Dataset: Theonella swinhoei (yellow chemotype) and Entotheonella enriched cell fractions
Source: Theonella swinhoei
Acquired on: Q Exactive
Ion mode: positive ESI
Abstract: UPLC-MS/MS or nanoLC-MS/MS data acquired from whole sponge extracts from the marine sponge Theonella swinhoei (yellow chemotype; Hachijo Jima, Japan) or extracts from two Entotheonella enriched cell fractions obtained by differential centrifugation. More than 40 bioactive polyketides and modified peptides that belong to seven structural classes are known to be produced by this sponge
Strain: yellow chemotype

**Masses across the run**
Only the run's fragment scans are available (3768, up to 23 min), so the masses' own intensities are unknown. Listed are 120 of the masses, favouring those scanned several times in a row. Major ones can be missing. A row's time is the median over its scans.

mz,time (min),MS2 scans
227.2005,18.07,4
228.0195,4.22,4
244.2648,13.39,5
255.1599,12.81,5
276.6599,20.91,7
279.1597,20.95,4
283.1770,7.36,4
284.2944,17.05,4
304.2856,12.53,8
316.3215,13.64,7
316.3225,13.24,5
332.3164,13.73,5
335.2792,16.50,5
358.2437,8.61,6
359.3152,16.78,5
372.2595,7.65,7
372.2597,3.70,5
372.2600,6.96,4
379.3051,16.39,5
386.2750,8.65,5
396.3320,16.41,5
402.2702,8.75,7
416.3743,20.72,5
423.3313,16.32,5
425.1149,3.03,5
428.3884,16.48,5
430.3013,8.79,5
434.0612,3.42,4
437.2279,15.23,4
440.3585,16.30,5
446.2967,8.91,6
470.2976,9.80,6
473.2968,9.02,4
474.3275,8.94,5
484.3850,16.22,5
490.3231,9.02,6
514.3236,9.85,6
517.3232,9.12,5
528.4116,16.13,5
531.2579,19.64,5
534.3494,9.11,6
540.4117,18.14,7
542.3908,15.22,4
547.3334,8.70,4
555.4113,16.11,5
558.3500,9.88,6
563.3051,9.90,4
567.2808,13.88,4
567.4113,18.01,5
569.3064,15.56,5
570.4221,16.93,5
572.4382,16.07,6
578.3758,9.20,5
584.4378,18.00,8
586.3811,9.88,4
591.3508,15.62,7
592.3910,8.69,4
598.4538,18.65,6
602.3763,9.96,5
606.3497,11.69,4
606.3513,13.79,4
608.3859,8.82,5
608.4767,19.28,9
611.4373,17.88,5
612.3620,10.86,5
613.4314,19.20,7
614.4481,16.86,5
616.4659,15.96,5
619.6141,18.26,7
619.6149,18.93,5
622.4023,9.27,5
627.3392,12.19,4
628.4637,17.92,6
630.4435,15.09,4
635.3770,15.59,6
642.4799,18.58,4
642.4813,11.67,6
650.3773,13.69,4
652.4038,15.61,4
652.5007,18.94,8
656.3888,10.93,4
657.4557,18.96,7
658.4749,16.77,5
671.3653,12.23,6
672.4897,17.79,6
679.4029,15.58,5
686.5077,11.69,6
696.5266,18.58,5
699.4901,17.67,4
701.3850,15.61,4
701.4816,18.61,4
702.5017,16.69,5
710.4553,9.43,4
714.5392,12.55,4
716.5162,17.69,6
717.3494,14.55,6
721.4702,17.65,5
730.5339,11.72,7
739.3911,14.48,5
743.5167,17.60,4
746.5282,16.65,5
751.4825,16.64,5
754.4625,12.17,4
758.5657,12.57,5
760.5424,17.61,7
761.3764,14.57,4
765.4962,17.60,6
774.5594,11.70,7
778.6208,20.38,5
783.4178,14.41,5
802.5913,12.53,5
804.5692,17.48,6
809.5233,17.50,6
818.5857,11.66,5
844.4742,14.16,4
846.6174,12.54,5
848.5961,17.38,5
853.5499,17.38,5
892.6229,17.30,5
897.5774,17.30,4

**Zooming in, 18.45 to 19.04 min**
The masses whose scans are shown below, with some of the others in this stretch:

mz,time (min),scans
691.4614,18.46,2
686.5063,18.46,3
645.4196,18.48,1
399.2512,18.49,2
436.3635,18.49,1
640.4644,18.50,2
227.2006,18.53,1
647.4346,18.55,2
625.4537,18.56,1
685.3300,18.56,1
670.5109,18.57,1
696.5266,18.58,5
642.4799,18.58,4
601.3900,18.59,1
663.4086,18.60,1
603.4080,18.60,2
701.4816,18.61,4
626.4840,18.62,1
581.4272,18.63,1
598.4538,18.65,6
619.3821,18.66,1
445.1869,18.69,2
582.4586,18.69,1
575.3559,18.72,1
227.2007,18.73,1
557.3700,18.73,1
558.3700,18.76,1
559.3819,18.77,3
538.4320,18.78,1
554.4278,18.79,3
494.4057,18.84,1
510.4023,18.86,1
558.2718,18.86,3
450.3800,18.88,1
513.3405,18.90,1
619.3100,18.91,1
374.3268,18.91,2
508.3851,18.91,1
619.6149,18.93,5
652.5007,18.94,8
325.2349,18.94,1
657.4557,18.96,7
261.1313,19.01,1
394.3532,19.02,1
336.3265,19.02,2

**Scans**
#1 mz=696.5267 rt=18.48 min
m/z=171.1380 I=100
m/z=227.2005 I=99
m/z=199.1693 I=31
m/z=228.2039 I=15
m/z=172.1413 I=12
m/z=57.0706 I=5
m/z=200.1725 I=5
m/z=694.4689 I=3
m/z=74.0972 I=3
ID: Tentatively CCCCCCCCCCCC(=O)OCCOCCOCCOCCOCCOCCOCCOCCOC(=O)CCCCCCC or a related isomer (C36H70O11, [M+NH4]+). Likely class: Fatty Acyls.
Peak formulas, by exact mass: 57.0706 C4H9+; 171.1380 C10H19O2+; 199.1693 C12H23O2+; 227.2005 C14H27O2+

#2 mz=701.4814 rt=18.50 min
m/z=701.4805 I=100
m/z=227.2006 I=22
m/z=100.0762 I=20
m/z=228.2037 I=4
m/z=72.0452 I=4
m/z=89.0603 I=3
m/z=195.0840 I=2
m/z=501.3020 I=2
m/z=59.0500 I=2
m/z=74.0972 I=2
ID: Appears at about the same time as scan 1, and the two masses fit one molecule, C36H70O11, as [M+NH4]+ there and [M+Na]+ here. Going by this scan only: Likely siloxane background ion. This scan alone may not settle the call.

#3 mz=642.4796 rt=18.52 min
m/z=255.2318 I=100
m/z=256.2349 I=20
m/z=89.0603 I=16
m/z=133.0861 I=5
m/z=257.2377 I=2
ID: Tentatively CCCCCCCCCCCCCC(=O)OCCOCCOCCOCCOCCOCCOCCOCCOCCO or a related isomer (C32H64O11, [M+NH4]+). Likely class: Fatty Acyls.
Peak formulas, by exact mass: 89.0603 C4H9O2+; 255.2318 C16H31O2+

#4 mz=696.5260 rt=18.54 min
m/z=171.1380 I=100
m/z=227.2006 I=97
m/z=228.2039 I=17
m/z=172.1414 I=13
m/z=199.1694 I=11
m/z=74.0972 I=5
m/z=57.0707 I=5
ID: Tentatively CCCCCCCCCCCC(=O)OCCOCCOCCOCCOCCOCCOCCOCCOC(=O)CCCCCCC or a related isomer (C36H70O11, [M+NH4]+). Likely class: Fatty Acyls.
Peak formulas, by exact mass: 57.0707 C4H9+; 171.1380 C10H19O2+; 199.1694 C12H23O2+; 227.2006 C14H27O2+

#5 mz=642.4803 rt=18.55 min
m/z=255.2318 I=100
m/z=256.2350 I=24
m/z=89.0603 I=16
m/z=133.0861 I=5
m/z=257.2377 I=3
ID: Tentatively CCCCCCCCCCCCCC(=O)OCCOCCOCCOCCOCCOCCOCCOCCOCCO or a related isomer (C32H64O11, [M+NH4]+). Likely class: Fatty Acyls.
Peak formulas, by exact mass: 89.0603 C4H9O2+; 255.2318 C16H31O2+

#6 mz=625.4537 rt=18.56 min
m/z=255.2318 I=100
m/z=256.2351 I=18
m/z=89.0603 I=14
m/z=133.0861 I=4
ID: Appears at about the same time as scan 3, and the two masses fit one molecule, C32H64O11, as [M+NH4]+ there and [M+H]+ here. [M+H]+ of C32H64O11; probably CCCCCCCCCCCCCC(=O)OCCOCCOCCOCCOCCOCCOCCOCCOCCO or a near isomer.
Peak formulas, by exact mass: 89.0603 C4H9O2+; 255.2318 C16H31O2+

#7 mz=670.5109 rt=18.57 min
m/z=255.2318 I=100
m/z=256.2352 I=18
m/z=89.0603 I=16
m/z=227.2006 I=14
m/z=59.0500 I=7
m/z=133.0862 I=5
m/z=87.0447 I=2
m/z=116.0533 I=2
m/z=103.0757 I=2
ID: Tentative composition C34H72NO11+. This spectrum alone may not be enough to confirm it.
Peak formulas, by exact mass: 59.0500 C3H7O+; 89.0603 C4H9O2+; 227.2006 C14H27O2+; 255.2318 C16H31O2+
Candidates for C34H68O11 [M+NH4]+, with the chance of each: CCCCCCCCCCCCCCCC(=O)OCCOCCOCCOCCOCCOCCOCCOCCOCCO: 0.21; none of these: 0.79

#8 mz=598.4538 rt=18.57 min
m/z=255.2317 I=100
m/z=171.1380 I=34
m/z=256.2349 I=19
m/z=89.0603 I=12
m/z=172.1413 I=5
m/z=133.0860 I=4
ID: [M+NH4]+ of C30H60O10; probably CCCCCCCCCCCCCC(=O)OCCOCCOCCOCCOCCOCCOCCOCCO or a near isomer. Likely class: Fatty Acyls.
Peak formulas, by exact mass: 89.0603 C4H9O2+; 171.1380 C10H19O2+; 255.2317 C16H31O2+

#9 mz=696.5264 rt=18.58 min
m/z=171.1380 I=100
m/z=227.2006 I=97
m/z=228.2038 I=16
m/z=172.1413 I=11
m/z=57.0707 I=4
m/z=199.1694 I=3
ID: Tentatively CCCCCCCCCCCC(=O)OCCOCCOCCOCCOCCOCCOCCOCCOC(=O)CCCCCCC or a related isomer (C36H70O11, [M+NH4]+). Likely class: Fatty Acyls.
Peak formulas, by exact mass: 171.1380 C10H19O2+; 227.2006 C14H27O2+

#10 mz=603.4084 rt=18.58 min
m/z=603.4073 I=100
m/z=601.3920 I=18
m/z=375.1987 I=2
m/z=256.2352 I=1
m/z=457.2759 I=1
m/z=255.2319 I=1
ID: Comes out with scan 8, and together they fit one molecule, C30H60O10, as [M+NH4]+ there and [M+Na]+ here. That would make the ion C30H60NaO10+.

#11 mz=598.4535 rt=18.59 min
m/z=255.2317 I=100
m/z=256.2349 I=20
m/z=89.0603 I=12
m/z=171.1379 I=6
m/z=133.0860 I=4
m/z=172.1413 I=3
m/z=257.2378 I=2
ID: [M+NH4]+ of C30H60O10; probably CCCCCCCCCCCCCC(=O)OCCOCCOCCOCCOCCOCCOCCOCCO or a near isomer. Likely class: Fatty Acyls.
Peak formulas, by exact mass: 89.0603 C4H9O2+; 171.1379 C10H19O2+; 255.2317 C16H31O2+

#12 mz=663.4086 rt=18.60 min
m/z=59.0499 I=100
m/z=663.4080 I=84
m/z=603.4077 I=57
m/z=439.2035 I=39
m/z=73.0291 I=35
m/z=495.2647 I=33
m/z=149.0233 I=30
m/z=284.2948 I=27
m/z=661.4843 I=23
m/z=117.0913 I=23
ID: Appears at about the same time as scan 6, and together they fit one molecule, C32H64O11, as [M+H]+ there and [M+K]+ here. Tentatively CCCCCCCCCCCCCC(=O)OCCOCCOCCOCCOCCOCCOCCOCCOCCO or a related isomer (C32H64O11, [M+K]+). Another ion of the same compound would help confirm this.
Peak formulas, by exact mass: 59.0499 C3H7O+; 73.0291 C3H5O2+; 117.0913 C6H13O2+; 149.0233 C8H5O3+; 663.4080 precursor

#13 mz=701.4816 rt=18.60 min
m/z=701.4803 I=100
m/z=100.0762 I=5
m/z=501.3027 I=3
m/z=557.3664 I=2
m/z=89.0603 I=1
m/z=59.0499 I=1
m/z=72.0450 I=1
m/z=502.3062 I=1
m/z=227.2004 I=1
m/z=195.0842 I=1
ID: Appears at about the same time as scan 1, and together they fit one molecule, C36H70O11, as [M+NH4]+ there and [M+Na]+ here. The ion is then C36H70NaO11+.
Peak formulas, by exact mass: 59.0499 C3H7O+; 89.0603 C4H9O2+; 227.2004 C14H27O2+; 501.3027 C24H46NaO9+; 557.3664 C28H54NaO9+; 701.4803 precursor

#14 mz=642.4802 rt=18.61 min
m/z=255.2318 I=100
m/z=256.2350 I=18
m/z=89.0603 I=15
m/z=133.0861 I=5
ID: Appears at about the same time as scan 6, and the two masses fit one molecule, C32H64O11, as [M+H]+ there and [M+NH4]+ here. [M+NH4]+ of C32H64O11; probably CCCCCCCCCCCCCC(=O)OCCOCCOCCOCCOCCOCCOCCOCCOCCO or a near isomer. Likely class: Fatty Acyls.
Peak formulas, by exact mass: 89.0603 C4H9O2+; 255.2318 C16H31O2+

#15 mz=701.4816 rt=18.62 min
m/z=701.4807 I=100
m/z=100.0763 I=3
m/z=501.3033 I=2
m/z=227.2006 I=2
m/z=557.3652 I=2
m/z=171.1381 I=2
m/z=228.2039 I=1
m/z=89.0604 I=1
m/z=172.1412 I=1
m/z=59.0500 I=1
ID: Elutes with scan 1, and the two masses fit one molecule, C36H70O11, as [M+NH4]+ there and [M+Na]+ here. Without that clue: Likely siloxane background ion. This scan alone may not settle the call.

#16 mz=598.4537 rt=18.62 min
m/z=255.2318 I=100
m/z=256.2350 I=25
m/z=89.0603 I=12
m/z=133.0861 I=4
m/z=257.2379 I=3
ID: [M+NH4]+ of C30H60O10; probably CCCCCCCCCCCCCC(=O)OCCOCCOCCOCCOCCOCCOCCOCCO or a near isomer. Likely class: Fatty Acyls.
Peak formulas, by exact mass: 89.0603 C4H9O2+; 255.2318 C16H31O2+

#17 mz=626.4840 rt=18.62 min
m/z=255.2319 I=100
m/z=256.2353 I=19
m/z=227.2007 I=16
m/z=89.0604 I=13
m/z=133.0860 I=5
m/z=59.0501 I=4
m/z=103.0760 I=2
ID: Fragments with one fitting formula: 89.0604 C4H9O2+. Ranked ion formulas (unconfirmed): C32H68NO10+ 0.45.

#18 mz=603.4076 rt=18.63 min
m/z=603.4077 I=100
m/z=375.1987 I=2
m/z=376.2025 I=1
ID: Elutes with scan 8, and the two masses fit one molecule, C30H60O10, as [M+NH4]+ there and [M+Na]+ here. Tentatively CCCCCCCCCCCCCC(=O)OCCOCCOCCOCCOCCOCCOCCOCCO or a related isomer (C30H60O10, [M+Na]+). Another ion of the same compound would help confirm this.
Peak formulas, by exact mass: 375.1987 C16H32NaO8+; 603.4077 precursor

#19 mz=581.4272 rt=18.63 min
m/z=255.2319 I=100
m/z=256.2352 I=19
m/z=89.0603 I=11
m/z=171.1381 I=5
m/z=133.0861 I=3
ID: Appears at about the same time as scan 8, and the two masses fit one molecule, C30H60O10, as [M+NH4]+ there and [M+H]+ here. Tentatively CCCCCCCCCCCCCC(=O)OCCOCCOCCOCCOCCOCCOCCOCCO or a related isomer (C30H60O10, [M+H]+). Likely class: Fatty Acyls.
Peak formulas, by exact mass: 89.0603 C4H9O2+; 171.1381 C10H19O2+; 255.2319 C16H31O2+

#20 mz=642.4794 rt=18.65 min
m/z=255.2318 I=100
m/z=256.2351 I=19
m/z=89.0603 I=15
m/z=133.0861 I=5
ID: Elutes with scan 6, and together they fit one molecule, C32H64O11, as [M+H]+ there and [M+NH4]+ here. Tentatively CCCCCCCCCCCCCC(=O)OCCOCCOCCOCCOCCOCCOCCOCCOCCO or a related isomer (C32H64O11, [M+NH4]+). Likely class: Fatty Acyls.
Peak formulas, by exact mass: 89.0603 C4H9O2+; 255.2318 C16H31O2+

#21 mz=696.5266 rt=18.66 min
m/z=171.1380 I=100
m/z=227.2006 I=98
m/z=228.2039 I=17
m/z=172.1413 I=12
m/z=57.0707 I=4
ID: Tentatively CCCCCCCCCCCC(=O)OCCOCCOCCOCCOCCOCCOCCOCCOC(=O)CCCCCCC or a related isomer (C36H70O11, [M+NH4]+). Likely class: Fatty Acyls.
Peak formulas, by exact mass: 57.0707 C4H9+; 171.1380 C10H19O2+; 227.2006 C14H27O2+

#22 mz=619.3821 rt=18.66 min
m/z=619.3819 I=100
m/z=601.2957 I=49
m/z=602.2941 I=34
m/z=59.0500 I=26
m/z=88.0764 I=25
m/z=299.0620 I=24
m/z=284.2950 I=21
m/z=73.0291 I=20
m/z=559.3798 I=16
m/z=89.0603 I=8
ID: Elutes with scan 8, and the two masses fit one molecule, C30H60O10, as [M+NH4]+ there and [M+K]+ here. So this ion is probably C30H60KO10+.

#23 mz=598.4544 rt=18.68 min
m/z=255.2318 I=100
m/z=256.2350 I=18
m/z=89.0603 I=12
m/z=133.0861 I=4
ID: [M+NH4]+ of C30H60O10; probably CCCCCCCCCCCCCC(=O)OCCOCCOCCOCCOCCOCCOCCOCCO or a near isomer. Likely class: Fatty Acyls.
Peak formulas, by exact mass: 89.0603 C4H9O2+; 255.2318 C16H31O2+

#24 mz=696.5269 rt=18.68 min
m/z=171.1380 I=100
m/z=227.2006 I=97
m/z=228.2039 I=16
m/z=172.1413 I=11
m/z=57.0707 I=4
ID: Tentatively CCCCCCCCCCCC(=O)OCCOCCOCCOCCOCCOCCOCCOCCOC(=O)CCCCCCC or a related isomer (C36H70O11, [M+NH4]+). Likely class: Fatty Acyls.
Peak formulas, by exact mass: 57.0707 C4H9+; 171.1380 C10H19O2+; 227.2006 C14H27O2+

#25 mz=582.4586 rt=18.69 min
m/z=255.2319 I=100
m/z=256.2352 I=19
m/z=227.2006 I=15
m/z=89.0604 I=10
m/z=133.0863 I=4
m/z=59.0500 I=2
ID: Tentative composition C30H64NO9+. This spectrum alone may not be enough to confirm it.
Peak formulas, by exact mass: 89.0604 C4H9O2+; 227.2006 C14H27O2+; 255.2319 C16H31O2+
Candidates for C30H60O9 [M+NH4]+, with the chance of each: CCCCCCCCCCCCCCCC(=O)OCCOCCOCCOCCOCCOCCOCCO: 0.39; none of these: 0.61

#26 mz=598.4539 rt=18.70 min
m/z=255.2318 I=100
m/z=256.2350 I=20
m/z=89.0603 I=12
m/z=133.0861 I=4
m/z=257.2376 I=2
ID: [M+NH4]+ of C30H60O10; probably CCCCCCCCCCCCCC(=O)OCCOCCOCCOCCOCCOCCOCCOCCO or a near isomer. Likely class: Fatty Acyls.
Peak formulas, by exact mass: 89.0603 C4H9O2+; 255.2318 C16H31O2+

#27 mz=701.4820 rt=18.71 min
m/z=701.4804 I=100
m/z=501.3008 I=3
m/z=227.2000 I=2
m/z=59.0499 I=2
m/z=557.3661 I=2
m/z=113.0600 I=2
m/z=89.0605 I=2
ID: This mass peaks at the same time as that of scan 1, and the two masses fit one molecule, C36H70O11, as [M+NH4]+ there and [M+Na]+ here. The ion is then C36H70NaO11+.
Peak formulas, by exact mass: 59.0499 C3H7O+; 89.0605 C4H9O2+; 113.0600 C6H9O2+; 557.3661 C28H54NaO9+; 701.4804 precursor

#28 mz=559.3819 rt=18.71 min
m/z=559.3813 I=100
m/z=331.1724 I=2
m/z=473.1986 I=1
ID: Tentatively CCCCCCCCCCCCCC(=O)OCCOCCOCCOCCOCCOCCOCCO or a related isomer (C28H56O9, [M+Na]+). Likely class: Fatty Acyls. Another ion of the same compound would help confirm this.
Peak formulas, by exact mass: 331.1724 C14H28NaO7+; 559.3813 precursor

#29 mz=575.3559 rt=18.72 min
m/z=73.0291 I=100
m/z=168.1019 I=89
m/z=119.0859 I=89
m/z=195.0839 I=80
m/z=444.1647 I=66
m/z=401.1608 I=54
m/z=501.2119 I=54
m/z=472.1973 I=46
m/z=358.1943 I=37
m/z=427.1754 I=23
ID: Comes out with scan 28, and the two masses fit one molecule, C28H56O9, as [M+Na]+ there and [M+K]+ here. The ion is then C28H56KO9+.

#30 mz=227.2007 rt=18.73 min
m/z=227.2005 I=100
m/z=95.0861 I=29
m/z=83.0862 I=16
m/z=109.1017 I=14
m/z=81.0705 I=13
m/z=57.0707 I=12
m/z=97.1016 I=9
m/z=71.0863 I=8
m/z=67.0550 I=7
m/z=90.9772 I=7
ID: Composition C14H27O2+; not identified further.
Peak formulas, by exact mass: 57.0707 C4H9+; 67.0550 C5H7+; 71.0863 C5H11+; 81.0705 C6H9+; 83.0862 C6H11+; 95.0861 C7H11+; 97.1016 C7H13+; 109.1017 C8H13+; 227.2005 precursor

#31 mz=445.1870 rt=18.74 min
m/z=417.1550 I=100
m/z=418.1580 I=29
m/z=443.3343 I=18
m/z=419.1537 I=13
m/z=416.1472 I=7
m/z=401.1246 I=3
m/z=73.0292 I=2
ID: Losses from the precursor: C2H4 to 417.1550. Ranked ion formulas (unconfirmed): C24H29O8+ 0.66. If right, neutral C24H28O8, [M+H]+.

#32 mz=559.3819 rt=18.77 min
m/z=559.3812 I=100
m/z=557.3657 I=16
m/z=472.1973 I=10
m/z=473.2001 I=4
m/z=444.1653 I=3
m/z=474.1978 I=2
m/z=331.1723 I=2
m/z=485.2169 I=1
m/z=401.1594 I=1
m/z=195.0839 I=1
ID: Composition C28H56NaO9+; not identified further. Another ion of the same compound would help confirm this.

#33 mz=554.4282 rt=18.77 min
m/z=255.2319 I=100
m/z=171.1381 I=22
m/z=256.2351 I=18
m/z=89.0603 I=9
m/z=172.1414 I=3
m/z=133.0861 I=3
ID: Appears at about the same time as scan 28, and the two masses fit one molecule, C28H56O9, as [M+Na]+ there and [M+NH4]+ here. [M+NH4]+ of C28H56O9; probably CCCCCCCCCCCCCC(=O)OCCOCCOCCOCCOCCOCCOCCO or a near isomer. Likely class: Fatty Acyls.
Peak formulas, by exact mass: 89.0603 C4H9O2+; 171.1381 C10H19O2+; 255.2319 C16H31O2+

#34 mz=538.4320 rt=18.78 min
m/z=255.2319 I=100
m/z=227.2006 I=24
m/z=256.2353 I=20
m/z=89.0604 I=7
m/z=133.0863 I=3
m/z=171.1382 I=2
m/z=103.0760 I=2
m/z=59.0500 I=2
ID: Tentative composition C28H60NO8+.
Peak formulas, by exact mass: 227.2006 C14H27O2+; 255.2319 C16H31O2+
Candidates for C28H56O8 [M+NH4]+, with the chance of each: CCCCCCCCCCCCCC(=O)OCCOCCOCCOCCOCCOCCOCC (in silico): 0.19; none of these: 0.81

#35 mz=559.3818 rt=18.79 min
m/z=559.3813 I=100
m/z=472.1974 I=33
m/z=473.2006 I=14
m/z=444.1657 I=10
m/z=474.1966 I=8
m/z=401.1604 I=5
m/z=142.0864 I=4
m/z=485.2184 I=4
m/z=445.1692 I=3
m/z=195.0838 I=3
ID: Comes out with scan 33, and together they fit one molecule, C28H56O9, as [M+NH4]+ there and [M+Na]+ here. So this ion is probably C28H56NaO9+.

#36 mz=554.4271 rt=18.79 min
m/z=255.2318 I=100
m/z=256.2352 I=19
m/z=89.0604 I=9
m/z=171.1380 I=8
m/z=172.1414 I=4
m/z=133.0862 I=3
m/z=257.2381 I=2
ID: Comes out with scan 28, and the two masses fit one molecule, C28H56O9, as [M+Na]+ there and [M+NH4]+ here. [M+NH4]+ of C28H56O9; probably CCCCCCCCCCCCCC(=O)OCCOCCOCCOCCOCCOCCOCCO or a near isomer. Likely class: Fatty Acyls.
Peak formulas, by exact mass: 89.0604 C4H9O2+; 171.1380 C10H19O2+; 255.2318 C16H31O2+

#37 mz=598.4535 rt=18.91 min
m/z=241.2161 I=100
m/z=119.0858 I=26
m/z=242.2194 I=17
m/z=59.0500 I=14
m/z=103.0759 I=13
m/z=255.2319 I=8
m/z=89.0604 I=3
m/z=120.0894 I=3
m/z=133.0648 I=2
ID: Tentative composition C30H64NO10+. This spectrum alone may not be enough to confirm it.
Peak formulas, by exact mass: 59.0500 C3H7O+; 103.0759 C5H11O2+; 119.0858 C9H11+; 241.2161 C15H29O2+; 255.2319 C16H31O2+

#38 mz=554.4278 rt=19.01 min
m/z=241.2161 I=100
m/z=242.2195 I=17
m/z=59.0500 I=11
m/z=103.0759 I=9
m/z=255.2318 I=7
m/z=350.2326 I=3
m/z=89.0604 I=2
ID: This mass peaks at the same time as that of scan 28, and the two masses fit one molecule, C28H56O9, as [M+Na]+ there and [M+NH4]+ here. From this scan alone: Ranked ion formulas (unconfirmed): C28H60NO9+ 0.72. Assuming C28H60NO9+: assigned product ions: 255.2318 C16H31O2+, 241.2161 C15H29O2+, 103.0759 C5H11O2+, 59.0500 C3H7O+.

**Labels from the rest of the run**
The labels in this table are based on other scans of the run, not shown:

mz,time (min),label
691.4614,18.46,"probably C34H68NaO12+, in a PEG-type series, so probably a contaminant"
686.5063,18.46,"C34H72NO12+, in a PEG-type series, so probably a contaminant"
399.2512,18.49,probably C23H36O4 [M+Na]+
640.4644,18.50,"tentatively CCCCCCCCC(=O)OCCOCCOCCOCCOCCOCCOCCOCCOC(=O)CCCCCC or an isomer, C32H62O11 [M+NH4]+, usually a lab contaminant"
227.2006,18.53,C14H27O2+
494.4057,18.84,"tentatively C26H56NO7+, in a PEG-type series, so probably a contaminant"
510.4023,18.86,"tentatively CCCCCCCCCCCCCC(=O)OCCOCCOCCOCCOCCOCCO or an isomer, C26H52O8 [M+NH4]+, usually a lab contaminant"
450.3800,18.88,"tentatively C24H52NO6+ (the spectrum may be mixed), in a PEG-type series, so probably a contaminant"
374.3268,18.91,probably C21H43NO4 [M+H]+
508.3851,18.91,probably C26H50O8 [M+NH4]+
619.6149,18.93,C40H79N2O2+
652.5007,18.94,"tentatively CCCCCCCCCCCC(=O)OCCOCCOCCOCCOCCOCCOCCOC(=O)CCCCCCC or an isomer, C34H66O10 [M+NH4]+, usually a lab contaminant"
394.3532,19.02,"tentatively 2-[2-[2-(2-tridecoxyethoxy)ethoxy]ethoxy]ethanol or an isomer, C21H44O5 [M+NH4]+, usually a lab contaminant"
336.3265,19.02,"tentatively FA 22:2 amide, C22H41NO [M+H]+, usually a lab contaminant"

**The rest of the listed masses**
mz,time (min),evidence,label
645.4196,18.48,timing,"probably [M+Na]+ of the molecule that gives 640.4644 (C32H62O11), usually a lab contaminant"
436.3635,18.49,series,"probably a PEG-type polymer or detergent, one of a series with steps of C2H4O"
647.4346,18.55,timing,"probably [M+Na]+ of the molecule that gives 625.4537 (C32H64O11), usually a lab contaminant"
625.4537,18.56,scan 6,"likely CCCCCCCCCCCCCC(=O)OCCOCCOCCOCCOCCOCCOCCOCCOCCO or an isomer, C32H64O11 [M+H]+, usually a lab contaminant"
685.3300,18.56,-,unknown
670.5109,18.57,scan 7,"tentatively C34H72NO11+, in a PEG-type series, so probably a contaminant"
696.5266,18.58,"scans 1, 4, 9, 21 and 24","tentatively CCCCCCCCCCCC(=O)OCCOCCOCCOCCOCCOCCOCCOCCOC(=O)CCCCCCC or an isomer, C36H70O11 [M+NH4]+, usually a lab contaminant"
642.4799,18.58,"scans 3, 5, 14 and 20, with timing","probably [M+NH4]+ of the molecule that gives 625.4537 (C32H64O11), usually a lab contaminant"
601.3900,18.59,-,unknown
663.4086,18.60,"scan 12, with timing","probably [M+K]+ of the molecule that gives 625.4537 (C32H64O11), usually a lab contaminant"
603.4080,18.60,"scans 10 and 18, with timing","probably [M+Na]+ of the molecule that gives 598.4538 (likely CCCCCCCCCCCCCC(=O)OCCOCCOCCOCCOCCOCCOCCOCCO or an isomer), usually a lab contaminant"
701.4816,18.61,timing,"probably [M+Na]+ of the molecule that gives 696.5266 (C36H70O11), usually a lab contaminant"
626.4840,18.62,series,"probably a PEG-type polymer or detergent, one of a series with steps of C2H4O"
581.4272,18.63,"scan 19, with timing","probably [M+H]+ of the molecule that gives 598.4538 (likely CCCCCCCCCCCCCC(=O)OCCOCCOCCOCCOCCOCCOCCOCCO or an isomer), usually a lab contaminant"
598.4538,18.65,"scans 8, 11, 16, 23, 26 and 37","likely CCCCCCCCCCCCCC(=O)OCCOCCOCCOCCOCCOCCOCCOCCO or an isomer, C30H60O10 [M+NH4]+, usually a lab contaminant"
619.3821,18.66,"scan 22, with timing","probably [M+K]+ of the molecule that gives 598.4538 (likely CCCCCCCCCCCCCC(=O)OCCOCCOCCOCCOCCOCCOCCOCCO or an isomer), usually a lab contaminant"
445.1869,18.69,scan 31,unknown
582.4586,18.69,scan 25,"tentatively C30H64NO9+, in a PEG-type series, so probably a contaminant"
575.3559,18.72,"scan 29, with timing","probably [M+K]+ of the molecule that gives 554.4278 (likely CCCCCCCCCCCCCC(=O)OCCOCCOCCOCCOCCOCCOCCO or an isomer), usually a lab contaminant"
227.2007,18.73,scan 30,C14H27O2+
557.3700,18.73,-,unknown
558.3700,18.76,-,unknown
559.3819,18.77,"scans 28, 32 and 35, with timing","probably [M+Na]+ of the molecule that gives 554.4278 (likely CCCCCCCCCCCCCC(=O)OCCOCCOCCOCCOCCOCCOCCO or an isomer), usually a lab contaminant"
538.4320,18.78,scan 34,"tentatively C28H60NO8+, in a PEG-type series, so probably a contaminant"
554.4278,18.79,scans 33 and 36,"likely CCCCCCCCCCCCCC(=O)OCCOCCOCCOCCOCCOCCOCCO or an isomer, C28H56O9 [M+NH4]+, usually a lab contaminant"
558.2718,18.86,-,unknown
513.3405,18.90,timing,probably [M+Na]+ of the molecule that gives 508.3851 (C26H50O8)
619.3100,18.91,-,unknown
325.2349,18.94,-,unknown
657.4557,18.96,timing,"probably [M+Na]+ of the molecule that gives 652.5007 (C34H66O10), usually a lab contaminant"
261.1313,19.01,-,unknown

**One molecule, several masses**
- At 18.50 min, 2 masses probably come from one molecule, tentatively CCCCCCCCC(=O)OCCOCCOCCOCCOCCOCCOCCOCCOC(=O)CCCCCC or an isomer (C32H62O11), usually a lab contaminant: 640.4644 [M+NH4]+ and 645.4196 [M+Na]+.
- At 18.56 min, 4 masses probably come from one molecule, likely CCCCCCCCCCCCCC(=O)OCCOCCOCCOCCOCCOCCOCCOCCOCCO or an isomer (C32H64O11), usually a lab contaminant: 625.4537 [M+H]+, 647.4346 [M+Na]+, 642.4799 [M+NH4]+ and 663.4086 [M+K]+.
- At 18.58 min, 2 masses probably come from one molecule, tentatively CCCCCCCCCCCC(=O)OCCOCCOCCOCCOCCOCCOCCOCCOC(=O)CCCCCCC or an isomer (C36H70O11), usually a lab contaminant: 696.5266 [M+NH4]+ and 701.4816 [M+Na]+.
- At 18.65 min, 4 masses probably come from one molecule, likely CCCCCCCCCCCCCC(=O)OCCOCCOCCOCCOCCOCCOCCOCCO or an isomer (C30H60O10), usually a lab contaminant: 598.4538 [M+NH4]+, 581.4272 [M+H]+, 603.4080 [M+Na]+ and 619.3821 [M+K]+.
- At 18.79 min, 3 masses probably come from one molecule, likely CCCCCCCCCCCCCC(=O)OCCOCCOCCOCCOCCOCCOCCO or an isomer (C28H56O9), usually a lab contaminant: 554.4278 [M+NH4]+, 559.3819 [M+Na]+ and 575.3559 [M+K]+.
- At 18.91 min, 2 masses probably come from one molecule, C26H50O8: 508.3851 [M+NH4]+ and 513.3405 [M+Na]+.
- At 18.94 min, 2 masses probably come from one molecule, tentatively CCCCCCCCCCCC(=O)OCCOCCOCCOCCOCCOCCOCCOC(=O)CCCCCCC or an isomer (C34H66O10), usually a lab contaminant: 652.5007 [M+NH4]+ and 657.4557 [M+Na]+.